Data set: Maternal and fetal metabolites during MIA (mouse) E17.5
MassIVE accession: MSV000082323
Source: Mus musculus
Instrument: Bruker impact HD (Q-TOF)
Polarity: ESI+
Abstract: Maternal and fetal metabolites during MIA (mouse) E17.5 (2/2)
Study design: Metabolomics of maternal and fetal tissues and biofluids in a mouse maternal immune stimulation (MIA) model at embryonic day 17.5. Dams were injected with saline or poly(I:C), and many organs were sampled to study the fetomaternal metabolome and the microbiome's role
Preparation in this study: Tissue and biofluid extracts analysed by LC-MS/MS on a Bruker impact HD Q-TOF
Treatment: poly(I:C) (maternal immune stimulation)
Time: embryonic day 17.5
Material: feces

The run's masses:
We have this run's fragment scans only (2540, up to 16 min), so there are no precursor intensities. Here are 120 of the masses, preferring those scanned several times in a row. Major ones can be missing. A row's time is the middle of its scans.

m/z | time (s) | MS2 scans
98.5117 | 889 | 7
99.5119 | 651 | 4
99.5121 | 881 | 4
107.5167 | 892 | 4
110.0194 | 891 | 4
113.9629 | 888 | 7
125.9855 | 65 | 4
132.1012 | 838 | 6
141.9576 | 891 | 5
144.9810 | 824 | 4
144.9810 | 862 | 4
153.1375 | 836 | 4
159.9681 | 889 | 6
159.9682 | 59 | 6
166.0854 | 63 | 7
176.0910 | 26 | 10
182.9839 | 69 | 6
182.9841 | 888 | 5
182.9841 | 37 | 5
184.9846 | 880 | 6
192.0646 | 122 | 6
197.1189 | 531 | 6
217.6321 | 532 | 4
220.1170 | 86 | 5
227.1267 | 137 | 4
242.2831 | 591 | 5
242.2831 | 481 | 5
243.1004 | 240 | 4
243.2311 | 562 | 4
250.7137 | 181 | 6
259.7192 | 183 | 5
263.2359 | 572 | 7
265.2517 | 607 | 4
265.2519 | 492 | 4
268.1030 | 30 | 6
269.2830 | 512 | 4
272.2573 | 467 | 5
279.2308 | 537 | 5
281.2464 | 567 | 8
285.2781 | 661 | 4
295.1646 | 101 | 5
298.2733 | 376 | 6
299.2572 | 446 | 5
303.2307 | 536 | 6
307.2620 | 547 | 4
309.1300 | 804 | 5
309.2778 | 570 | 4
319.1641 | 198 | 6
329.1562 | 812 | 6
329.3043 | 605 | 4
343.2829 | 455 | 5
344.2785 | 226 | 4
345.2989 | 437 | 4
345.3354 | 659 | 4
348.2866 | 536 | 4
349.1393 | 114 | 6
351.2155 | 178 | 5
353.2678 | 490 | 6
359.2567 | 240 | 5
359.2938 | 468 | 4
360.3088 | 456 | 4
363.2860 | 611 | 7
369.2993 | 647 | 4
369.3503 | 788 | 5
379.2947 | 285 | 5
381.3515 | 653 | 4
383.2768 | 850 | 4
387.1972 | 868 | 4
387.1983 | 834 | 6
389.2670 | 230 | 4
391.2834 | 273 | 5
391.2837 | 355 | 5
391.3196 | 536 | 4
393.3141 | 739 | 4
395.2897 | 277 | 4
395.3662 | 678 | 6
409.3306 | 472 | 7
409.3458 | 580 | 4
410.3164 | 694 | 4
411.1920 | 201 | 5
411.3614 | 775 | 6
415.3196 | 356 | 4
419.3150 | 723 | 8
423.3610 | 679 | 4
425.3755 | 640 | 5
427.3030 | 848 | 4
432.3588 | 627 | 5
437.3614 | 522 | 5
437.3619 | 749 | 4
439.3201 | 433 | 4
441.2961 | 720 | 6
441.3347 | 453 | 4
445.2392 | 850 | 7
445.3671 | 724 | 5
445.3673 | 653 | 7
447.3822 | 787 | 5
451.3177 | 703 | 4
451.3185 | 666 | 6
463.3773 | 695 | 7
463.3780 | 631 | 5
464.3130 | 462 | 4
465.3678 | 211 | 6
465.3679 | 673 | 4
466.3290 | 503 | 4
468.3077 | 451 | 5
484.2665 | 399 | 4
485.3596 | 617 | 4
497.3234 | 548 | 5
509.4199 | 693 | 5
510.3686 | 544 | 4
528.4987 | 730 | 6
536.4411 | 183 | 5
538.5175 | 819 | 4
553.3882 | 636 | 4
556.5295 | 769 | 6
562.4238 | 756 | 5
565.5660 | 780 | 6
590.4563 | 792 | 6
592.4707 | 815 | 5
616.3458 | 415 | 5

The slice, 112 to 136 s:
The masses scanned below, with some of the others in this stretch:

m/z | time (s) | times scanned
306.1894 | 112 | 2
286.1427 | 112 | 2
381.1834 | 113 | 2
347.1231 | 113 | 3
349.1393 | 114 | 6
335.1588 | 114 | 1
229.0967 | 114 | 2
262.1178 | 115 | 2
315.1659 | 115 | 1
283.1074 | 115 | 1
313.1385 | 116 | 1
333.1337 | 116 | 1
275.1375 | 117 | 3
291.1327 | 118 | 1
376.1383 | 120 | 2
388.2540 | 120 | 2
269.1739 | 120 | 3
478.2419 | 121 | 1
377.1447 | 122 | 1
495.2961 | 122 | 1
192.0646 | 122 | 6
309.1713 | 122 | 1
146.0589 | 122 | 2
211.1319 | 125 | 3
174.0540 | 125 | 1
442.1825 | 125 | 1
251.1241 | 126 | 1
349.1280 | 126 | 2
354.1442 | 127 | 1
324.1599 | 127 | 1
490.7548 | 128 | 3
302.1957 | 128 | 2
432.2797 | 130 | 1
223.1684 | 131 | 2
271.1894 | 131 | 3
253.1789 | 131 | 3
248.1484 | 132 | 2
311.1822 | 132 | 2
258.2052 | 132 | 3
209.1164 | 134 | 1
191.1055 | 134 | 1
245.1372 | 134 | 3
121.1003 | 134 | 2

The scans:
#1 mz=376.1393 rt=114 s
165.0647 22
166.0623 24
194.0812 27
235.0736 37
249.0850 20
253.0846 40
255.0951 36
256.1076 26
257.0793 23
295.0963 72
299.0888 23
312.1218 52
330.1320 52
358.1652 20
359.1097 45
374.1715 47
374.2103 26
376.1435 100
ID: Mass differences fit CH2O2 to 330.1320, CH2O2 + H2O to 312.1218.

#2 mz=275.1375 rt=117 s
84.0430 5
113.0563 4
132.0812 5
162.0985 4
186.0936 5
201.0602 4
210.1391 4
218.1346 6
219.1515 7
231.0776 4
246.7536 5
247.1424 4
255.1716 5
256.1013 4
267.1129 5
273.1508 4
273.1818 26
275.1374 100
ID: Best ion formula, uncertain: C15H19N2O3+. This scan alone may not settle the call.

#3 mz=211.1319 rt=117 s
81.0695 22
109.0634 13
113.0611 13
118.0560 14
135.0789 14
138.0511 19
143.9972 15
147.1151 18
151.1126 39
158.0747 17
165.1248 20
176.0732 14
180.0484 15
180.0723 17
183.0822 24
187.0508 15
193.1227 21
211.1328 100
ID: Mass differences fit CH2O2 + H2O to 147.1151. By mass alone: 81.0695 C6H9+.

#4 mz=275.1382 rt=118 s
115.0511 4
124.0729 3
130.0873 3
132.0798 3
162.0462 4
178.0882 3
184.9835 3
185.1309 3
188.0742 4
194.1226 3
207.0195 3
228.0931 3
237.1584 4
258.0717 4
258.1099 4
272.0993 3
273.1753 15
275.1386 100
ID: Best ion formula, uncertain: C15H19N2O3+.

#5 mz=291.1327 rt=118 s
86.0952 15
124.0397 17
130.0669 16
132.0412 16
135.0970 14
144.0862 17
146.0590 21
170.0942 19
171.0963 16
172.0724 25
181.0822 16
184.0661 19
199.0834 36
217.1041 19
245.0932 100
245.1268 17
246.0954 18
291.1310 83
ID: Ion C15H19N2O4+, likely [M+H]+ of C15H18N2O4; structure open.

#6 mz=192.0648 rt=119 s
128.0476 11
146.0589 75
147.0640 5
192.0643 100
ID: [M+H]+ of C10H9NO3, probably (2-oxo-2,3-dihydro-1H-indol-3-yl)acetic acid, O=C(O)CC1C(O)=Nc2ccccc21. This scan alone may not settle the call.
Annotated peaks: m/z 192.0643 precursor; m/z 146.0589 C9H8NO+
Candidates for C10H9NO3 [M+H]+, with the chance of each: (2-oxo-2,3-dihydro-1H-indol-3-yl)acetic acid, O=C(O)CC1C(O)=Nc2ccccc21 (0.73); 4-hydroxy-1,2-dihydroquinoline-2-carboxylic acid, O=C(O)C1C=C(O)c2ccccc2N1 (0.03); something else (0.24)

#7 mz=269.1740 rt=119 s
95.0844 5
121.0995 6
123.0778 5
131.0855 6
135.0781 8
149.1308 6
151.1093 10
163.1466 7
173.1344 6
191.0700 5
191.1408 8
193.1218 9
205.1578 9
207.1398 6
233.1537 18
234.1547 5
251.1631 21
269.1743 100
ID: Ion C15H25O4+, likely [M+H]+ of C15H24O4; structure open.
Annotated peaks: m/z 269.1743 precursor; m/z 251.1631 C15H23O3+; m/z 233.1537 C15H21O2+; m/z 205.1578 C14H21O+; m/z 193.1218 C12H17O2+; m/z 191.1408 C13H19O+; m/z 163.1466 C12H19+; m/z 149.1308 C11H17+; m/z 131.0855 C10H11+; m/z 121.0995 C9H13+; m/z 95.0844 C7H11+
Candidates for C15H24O4 [M+H]+, with the chance of each: Deoxydihydro-artemisinin, CC1CCC2C(C)C(O)OC3OC4(C)CCC1C32O4 (0.10); CC1CCC2C(C)COC3OC4(C)CCC1C32OO4 (0.03); something else (0.87)

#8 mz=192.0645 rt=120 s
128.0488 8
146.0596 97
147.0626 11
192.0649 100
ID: Ion formula C10H10NO3+; adduct and structure open.
Annotated peaks: m/z 192.0649 precursor; m/z 146.0596 C9H8NO+; m/z 128.0488 C9H6N+

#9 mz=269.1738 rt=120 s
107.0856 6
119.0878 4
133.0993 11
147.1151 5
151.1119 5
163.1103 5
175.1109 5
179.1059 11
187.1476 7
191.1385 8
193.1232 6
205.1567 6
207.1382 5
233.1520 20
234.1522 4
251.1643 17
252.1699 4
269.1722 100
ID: Ion formula C15H25O4+; adduct and structure open.
Annotated peaks: m/z 269.1722 precursor; m/z 251.1643 C15H23O3+; m/z 233.1520 C15H21O2+; m/z 207.1382 C13H19O2+; m/z 205.1567 C14H21O+; m/z 187.1476 C14H19+; m/z 179.1059 C11H15O2+; m/z 175.1109 C12H15O+; m/z 163.1103 C11H15O+; m/z 151.1119 C10H15O+; m/z 147.1151 C11H15+; m/z 133.0993 C10H13+; m/z 107.0856 C8H11+

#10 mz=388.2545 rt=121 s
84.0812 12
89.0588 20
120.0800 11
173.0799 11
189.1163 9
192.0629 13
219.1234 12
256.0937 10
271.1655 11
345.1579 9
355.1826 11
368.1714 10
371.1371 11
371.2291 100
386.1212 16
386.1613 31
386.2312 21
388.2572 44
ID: Best ion formula, uncertain: C16H38NO9+. This spectrum alone may not be enough to confirm it.

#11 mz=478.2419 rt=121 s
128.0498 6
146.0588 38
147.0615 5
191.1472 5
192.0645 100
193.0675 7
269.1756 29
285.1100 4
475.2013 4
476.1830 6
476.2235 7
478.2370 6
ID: Best ion formula, uncertain: C25H36NO8+.
Annotated peaks: m/z 478.2370 precursor; m/z 285.1100 C17H17O4+; m/z 269.1756 C18H23NO+•; m/z 192.0645 C10H10NO3+; m/z 146.0588 C9H8NO+; m/z 128.0498 C9H6N+

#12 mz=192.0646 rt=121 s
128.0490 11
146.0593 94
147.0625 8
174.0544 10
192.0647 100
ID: [M+H]+ of C10H9NO3; best candidate, uncertain: (2-oxo-2,3-dihydro-1H-indol-3-yl)acetic acid, O=C(O)CC1C(O)=Nc2ccccc21.
Annotated peaks: m/z 192.0647 precursor; m/z 174.0544 C10H8NO2+; m/z 146.0593 C9H8NO+; m/z 128.0490 C9H6N+
Candidates for C10H9NO3 [M+H]+, with the chance of each: (2-oxo-2,3-dihydro-1H-indol-3-yl)acetic acid, O=C(O)CC1C(O)=Nc2ccccc21 (0.53); 4-hydroxy-1,2-dihydroquinoline-2-carboxylic acid, O=C(O)C1C=C(O)c2ccccc2N1 (0.03); something else (0.44)

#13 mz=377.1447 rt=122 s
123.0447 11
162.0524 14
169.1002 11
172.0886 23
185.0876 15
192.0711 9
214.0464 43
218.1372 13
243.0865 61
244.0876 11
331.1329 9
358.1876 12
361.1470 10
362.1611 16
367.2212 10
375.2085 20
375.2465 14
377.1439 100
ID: [M+H]+ of C17H20N4O6; best candidate, uncertain: Riboflavin, Cc1cc2nc3c(=O)[nH]c(=O)nc-3n(CC(O)C(O)C(O)CO)c2cc1C.

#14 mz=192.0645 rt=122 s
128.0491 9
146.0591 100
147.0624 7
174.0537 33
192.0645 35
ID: Ion formula C10H10NO3+; adduct and structure open.
Annotated peaks: m/z 192.0645 precursor; m/z 174.0537 C10H8NO2+; m/z 146.0591 C9H8NO+; m/z 128.0491 C9H6N+

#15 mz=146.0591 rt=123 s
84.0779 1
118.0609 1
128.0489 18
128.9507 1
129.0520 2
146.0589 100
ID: Ion formula C9H8NO+; adduct and structure open.
Annotated peaks: m/z 146.0589 precursor; m/z 128.0489 C9H6N+

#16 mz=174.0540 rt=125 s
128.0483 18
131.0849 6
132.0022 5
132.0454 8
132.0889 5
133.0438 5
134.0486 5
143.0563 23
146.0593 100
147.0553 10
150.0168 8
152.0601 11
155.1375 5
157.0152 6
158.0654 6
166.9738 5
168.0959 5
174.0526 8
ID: Ion C10H8NO2+, likely [M+H]+ of C10H7NO2; structure open.
Annotated peaks: m/z 174.0526 precursor; m/z 146.0593 C9H8NO+; m/z 128.0483 C9H6N+
Candidates, with the chance of each: (2-oxo-2,3-dihydro-1H-indol-3-yl)acetic acid, O=C(O)CC1C(O)=Nc2ccccc21 as [M+H-H2O]+ (0.15); Quinoline-3-carboxylic acid, O=C(O)c1cnc2ccccc2c1 as [M+H]+ (0.05); 2-quinolinecarboxylic acid, O=C(O)c1ccc2ccccc2n1 as [M+H]+ (0.04); something else (0.76)

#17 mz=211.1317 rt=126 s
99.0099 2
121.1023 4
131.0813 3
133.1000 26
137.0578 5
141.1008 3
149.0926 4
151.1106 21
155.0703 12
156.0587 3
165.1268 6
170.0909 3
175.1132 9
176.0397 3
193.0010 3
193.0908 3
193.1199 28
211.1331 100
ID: Ion formula C12H19O3+; adduct and structure open.
Annotated peaks: m/z 211.1331 precursor; m/z 193.1199 C12H17O2+; m/z 165.1268 C11H17O+; m/z 155.0703 C8H11O3+; m/z 151.1106 C10H15O+; m/z 137.0578 C8H9O2+; m/z 133.1000 C10H13+
Candidates for C12H18O3 [M+H]+, with the chance of each: Jasmonic acid, CCC=CCC1C(=O)CCC1CC(=O)O (0.09); Botryosphaerinone, CCC=CCC1CC(=O)CC1CC(=O)O (0.04); something else (0.87)

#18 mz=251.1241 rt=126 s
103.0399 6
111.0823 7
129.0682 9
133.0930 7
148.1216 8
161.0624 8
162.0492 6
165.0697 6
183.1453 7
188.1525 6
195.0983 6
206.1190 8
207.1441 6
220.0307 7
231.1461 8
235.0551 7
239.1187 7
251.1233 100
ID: Best ion formula, uncertain: C12H20NaO4+.

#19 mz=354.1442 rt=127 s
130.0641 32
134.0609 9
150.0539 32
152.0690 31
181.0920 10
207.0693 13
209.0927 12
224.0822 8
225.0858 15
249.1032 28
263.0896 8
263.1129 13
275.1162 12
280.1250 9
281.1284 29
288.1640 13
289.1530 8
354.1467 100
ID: By mass alone: 130.0641 C9H8N+. Often a marker: 130.0641 (indole methylene); isomers are possible.

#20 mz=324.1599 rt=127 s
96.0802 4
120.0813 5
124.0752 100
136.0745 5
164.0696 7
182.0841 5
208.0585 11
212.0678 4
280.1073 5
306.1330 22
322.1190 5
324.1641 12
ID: Ranked ion formulas (unconfirmed): C17H23FNO4+, score 0.72. Under C17H23FNO4+: assigned ions: 208.0585 C10H10NO4+, 164.0696 C9H10NO2+.

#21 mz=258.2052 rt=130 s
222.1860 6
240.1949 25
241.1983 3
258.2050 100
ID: Ion C14H28NO3+, likely [M+H]+ of C14H27NO3; structure open. This scan alone may not settle the call.
Annotated peaks: m/z 258.2050 precursor; m/z 240.1949 C14H26NO2+

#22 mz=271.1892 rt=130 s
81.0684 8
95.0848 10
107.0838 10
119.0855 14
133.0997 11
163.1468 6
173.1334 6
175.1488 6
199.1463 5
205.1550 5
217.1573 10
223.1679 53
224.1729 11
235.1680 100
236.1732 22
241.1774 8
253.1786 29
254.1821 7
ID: Ion C15H27O4+, likely [M+H]+ of C15H26O4; structure open.
Annotated peaks: m/z 253.1786 C15H25O3+; m/z 241.1774 C14H25O3+; m/z 235.1680 C15H23O2+; m/z 223.1679 C14H23O2+; m/z 217.1573 C15H21O+; m/z 199.1463 C15H19+; m/z 163.1468 C12H19+; m/z 133.0997 C10H13+; m/z 119.0855 C9H11+; m/z 95.0848 C7H11+; m/z 81.0684 C6H9+

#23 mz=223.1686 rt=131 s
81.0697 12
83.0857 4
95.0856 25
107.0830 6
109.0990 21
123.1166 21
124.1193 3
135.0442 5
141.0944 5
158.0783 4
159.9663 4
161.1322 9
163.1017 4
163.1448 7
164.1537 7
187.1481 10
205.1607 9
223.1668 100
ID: Ion formula C14H23O2+; adduct and structure open.

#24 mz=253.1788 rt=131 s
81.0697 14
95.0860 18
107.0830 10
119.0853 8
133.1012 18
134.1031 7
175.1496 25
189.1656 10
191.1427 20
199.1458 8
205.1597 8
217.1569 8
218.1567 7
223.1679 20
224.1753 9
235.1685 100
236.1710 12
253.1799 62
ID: Comes out with scan 22, and together they fit one molecule, C15H26O4, as [M+H]+ there and [M+H-H2O]+ here. That would make the ion C15H25O3+.
Annotated peaks: m/z 253.1799 precursor; m/z 235.1685 C15H23O2+; m/z 223.1679 C14H23O2+; m/z 217.1569 C15H21O+; m/z 199.1458 C15H19+; m/z 191.1427 C13H19O+; m/z 133.1012 C10H13+; m/z 119.0853 C9H11+; m/z 95.0860 C7H11+; m/z 81.0697 C6H9+

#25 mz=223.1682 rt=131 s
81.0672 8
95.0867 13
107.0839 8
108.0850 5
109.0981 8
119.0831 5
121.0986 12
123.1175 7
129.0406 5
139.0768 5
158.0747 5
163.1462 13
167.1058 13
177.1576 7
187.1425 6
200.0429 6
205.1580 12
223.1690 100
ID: Mass differences fit H2O to 205.1580, C4H8 to 167.1058, C2H4O2 to 163.1462.

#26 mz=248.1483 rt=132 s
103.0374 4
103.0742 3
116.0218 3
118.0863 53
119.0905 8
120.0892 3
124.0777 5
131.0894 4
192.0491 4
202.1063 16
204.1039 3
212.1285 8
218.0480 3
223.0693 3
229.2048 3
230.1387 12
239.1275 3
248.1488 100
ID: Ion C11H22NO5+, likely [M+H]+ of C11H21NO5; structure open.
Annotated peaks: m/z 248.1488 precursor; m/z 230.1387 C11H20NO4+; m/z 202.1063 C9H16NO4+; m/z 118.0863 C5H12NO2+; m/z 103.0742 C5H11O2+; m/z 103.0374 C4H7O3+

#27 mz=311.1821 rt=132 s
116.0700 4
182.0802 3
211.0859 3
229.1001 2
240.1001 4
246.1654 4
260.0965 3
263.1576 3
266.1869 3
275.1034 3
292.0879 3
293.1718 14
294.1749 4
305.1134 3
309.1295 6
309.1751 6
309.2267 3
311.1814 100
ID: Mass differences fit H2O to 293.1718. By mass alone: 116.0700 C5H10NO2+.

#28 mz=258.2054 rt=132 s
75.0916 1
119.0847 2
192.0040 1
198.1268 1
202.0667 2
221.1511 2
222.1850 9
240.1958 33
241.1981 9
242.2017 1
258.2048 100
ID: Ion C14H28NO3+, likely [M+H]+ of C14H27NO3; structure open. This scan alone may not settle the call.
Annotated peaks: m/z 258.2048 precursor; m/z 240.1958 C14H26NO2+; m/z 222.1850 C14H24NO+; m/z 119.0847 C9H11+

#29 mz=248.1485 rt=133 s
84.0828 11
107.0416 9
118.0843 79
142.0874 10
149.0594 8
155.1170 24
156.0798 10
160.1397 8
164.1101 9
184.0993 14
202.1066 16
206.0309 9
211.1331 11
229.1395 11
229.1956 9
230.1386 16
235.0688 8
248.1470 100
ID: Best ion formula, uncertain: C11H22NO5+.

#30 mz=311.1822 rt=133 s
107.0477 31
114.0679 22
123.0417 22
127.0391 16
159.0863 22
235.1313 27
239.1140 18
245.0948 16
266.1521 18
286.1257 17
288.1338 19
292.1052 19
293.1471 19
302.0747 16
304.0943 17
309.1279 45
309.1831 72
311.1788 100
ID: Not annotated.

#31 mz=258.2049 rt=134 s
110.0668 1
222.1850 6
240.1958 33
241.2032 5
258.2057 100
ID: Ion formula C14H28NO3+; adduct and structure open. This scan alone may not settle the call.
Annotated peaks: m/z 258.2057 precursor; m/z 240.1958 C14H26NO2+; m/z 222.1850 C14H24NO+

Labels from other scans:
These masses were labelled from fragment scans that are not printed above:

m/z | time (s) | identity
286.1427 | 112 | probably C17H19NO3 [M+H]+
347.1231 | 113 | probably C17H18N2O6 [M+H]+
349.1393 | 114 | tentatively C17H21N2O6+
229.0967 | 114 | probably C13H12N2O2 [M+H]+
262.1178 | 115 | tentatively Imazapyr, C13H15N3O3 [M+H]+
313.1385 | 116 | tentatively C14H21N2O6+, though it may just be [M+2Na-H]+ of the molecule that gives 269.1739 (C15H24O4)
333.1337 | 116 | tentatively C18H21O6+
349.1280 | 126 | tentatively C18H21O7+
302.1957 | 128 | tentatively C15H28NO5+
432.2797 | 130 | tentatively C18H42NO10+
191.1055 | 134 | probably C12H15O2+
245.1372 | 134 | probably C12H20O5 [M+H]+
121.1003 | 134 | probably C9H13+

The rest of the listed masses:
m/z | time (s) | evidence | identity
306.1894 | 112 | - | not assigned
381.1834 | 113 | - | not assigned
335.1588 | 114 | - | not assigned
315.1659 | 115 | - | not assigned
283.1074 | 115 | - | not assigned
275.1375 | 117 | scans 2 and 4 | tentatively C15H19N2O3+
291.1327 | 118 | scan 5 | probably C15H18N2O4 [M+H]+
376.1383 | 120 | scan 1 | not assigned
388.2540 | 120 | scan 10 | tentatively C16H38NO9+
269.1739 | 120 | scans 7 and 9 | probably C15H24O4 [M+H]+
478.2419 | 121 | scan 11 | tentatively C25H36NO8+
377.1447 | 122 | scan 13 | tentatively Riboflavin, C17H20N4O6 [M+H]+
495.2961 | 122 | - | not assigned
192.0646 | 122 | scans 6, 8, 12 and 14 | likely (2-oxo-2,3-dihydro-1H-indol-3-yl)acetic acid, C10H9NO3 [M+H]+
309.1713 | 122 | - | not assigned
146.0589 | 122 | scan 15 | C9H8NO+
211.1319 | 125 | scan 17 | C12H19O3+
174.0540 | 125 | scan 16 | probably C10H7NO2 [M+H]+
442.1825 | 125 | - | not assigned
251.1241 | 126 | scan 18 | tentatively C12H20NaO4+
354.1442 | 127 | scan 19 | not assigned
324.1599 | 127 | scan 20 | not assigned
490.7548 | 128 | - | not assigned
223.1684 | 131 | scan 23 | probably C14H23O2+
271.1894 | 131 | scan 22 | probably C15H26O4 [M+H]+
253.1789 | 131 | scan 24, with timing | probably [M+H-H2O]+ of the molecule that gives 271.1894 (C15H26O4)
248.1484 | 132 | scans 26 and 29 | probably C11H21NO5 [M+H]+
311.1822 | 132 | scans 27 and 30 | not assigned
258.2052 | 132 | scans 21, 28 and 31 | probably C14H27NO3 [M+H]+
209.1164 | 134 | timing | probably [M+H-2H2O]+ of the molecule that gives 245.1372 (C12H20O5)

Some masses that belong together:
- At 131 s, 2 masses probably come from one molecule, C15H26O4: 271.1894 [M+H]+ and 253.1789 [M+H-H2O]+.
- At 134 s, 2 masses probably come from one molecule, C12H20O5: 245.1372 [M+H]+ and 209.1164 [M+H-2H2O]+.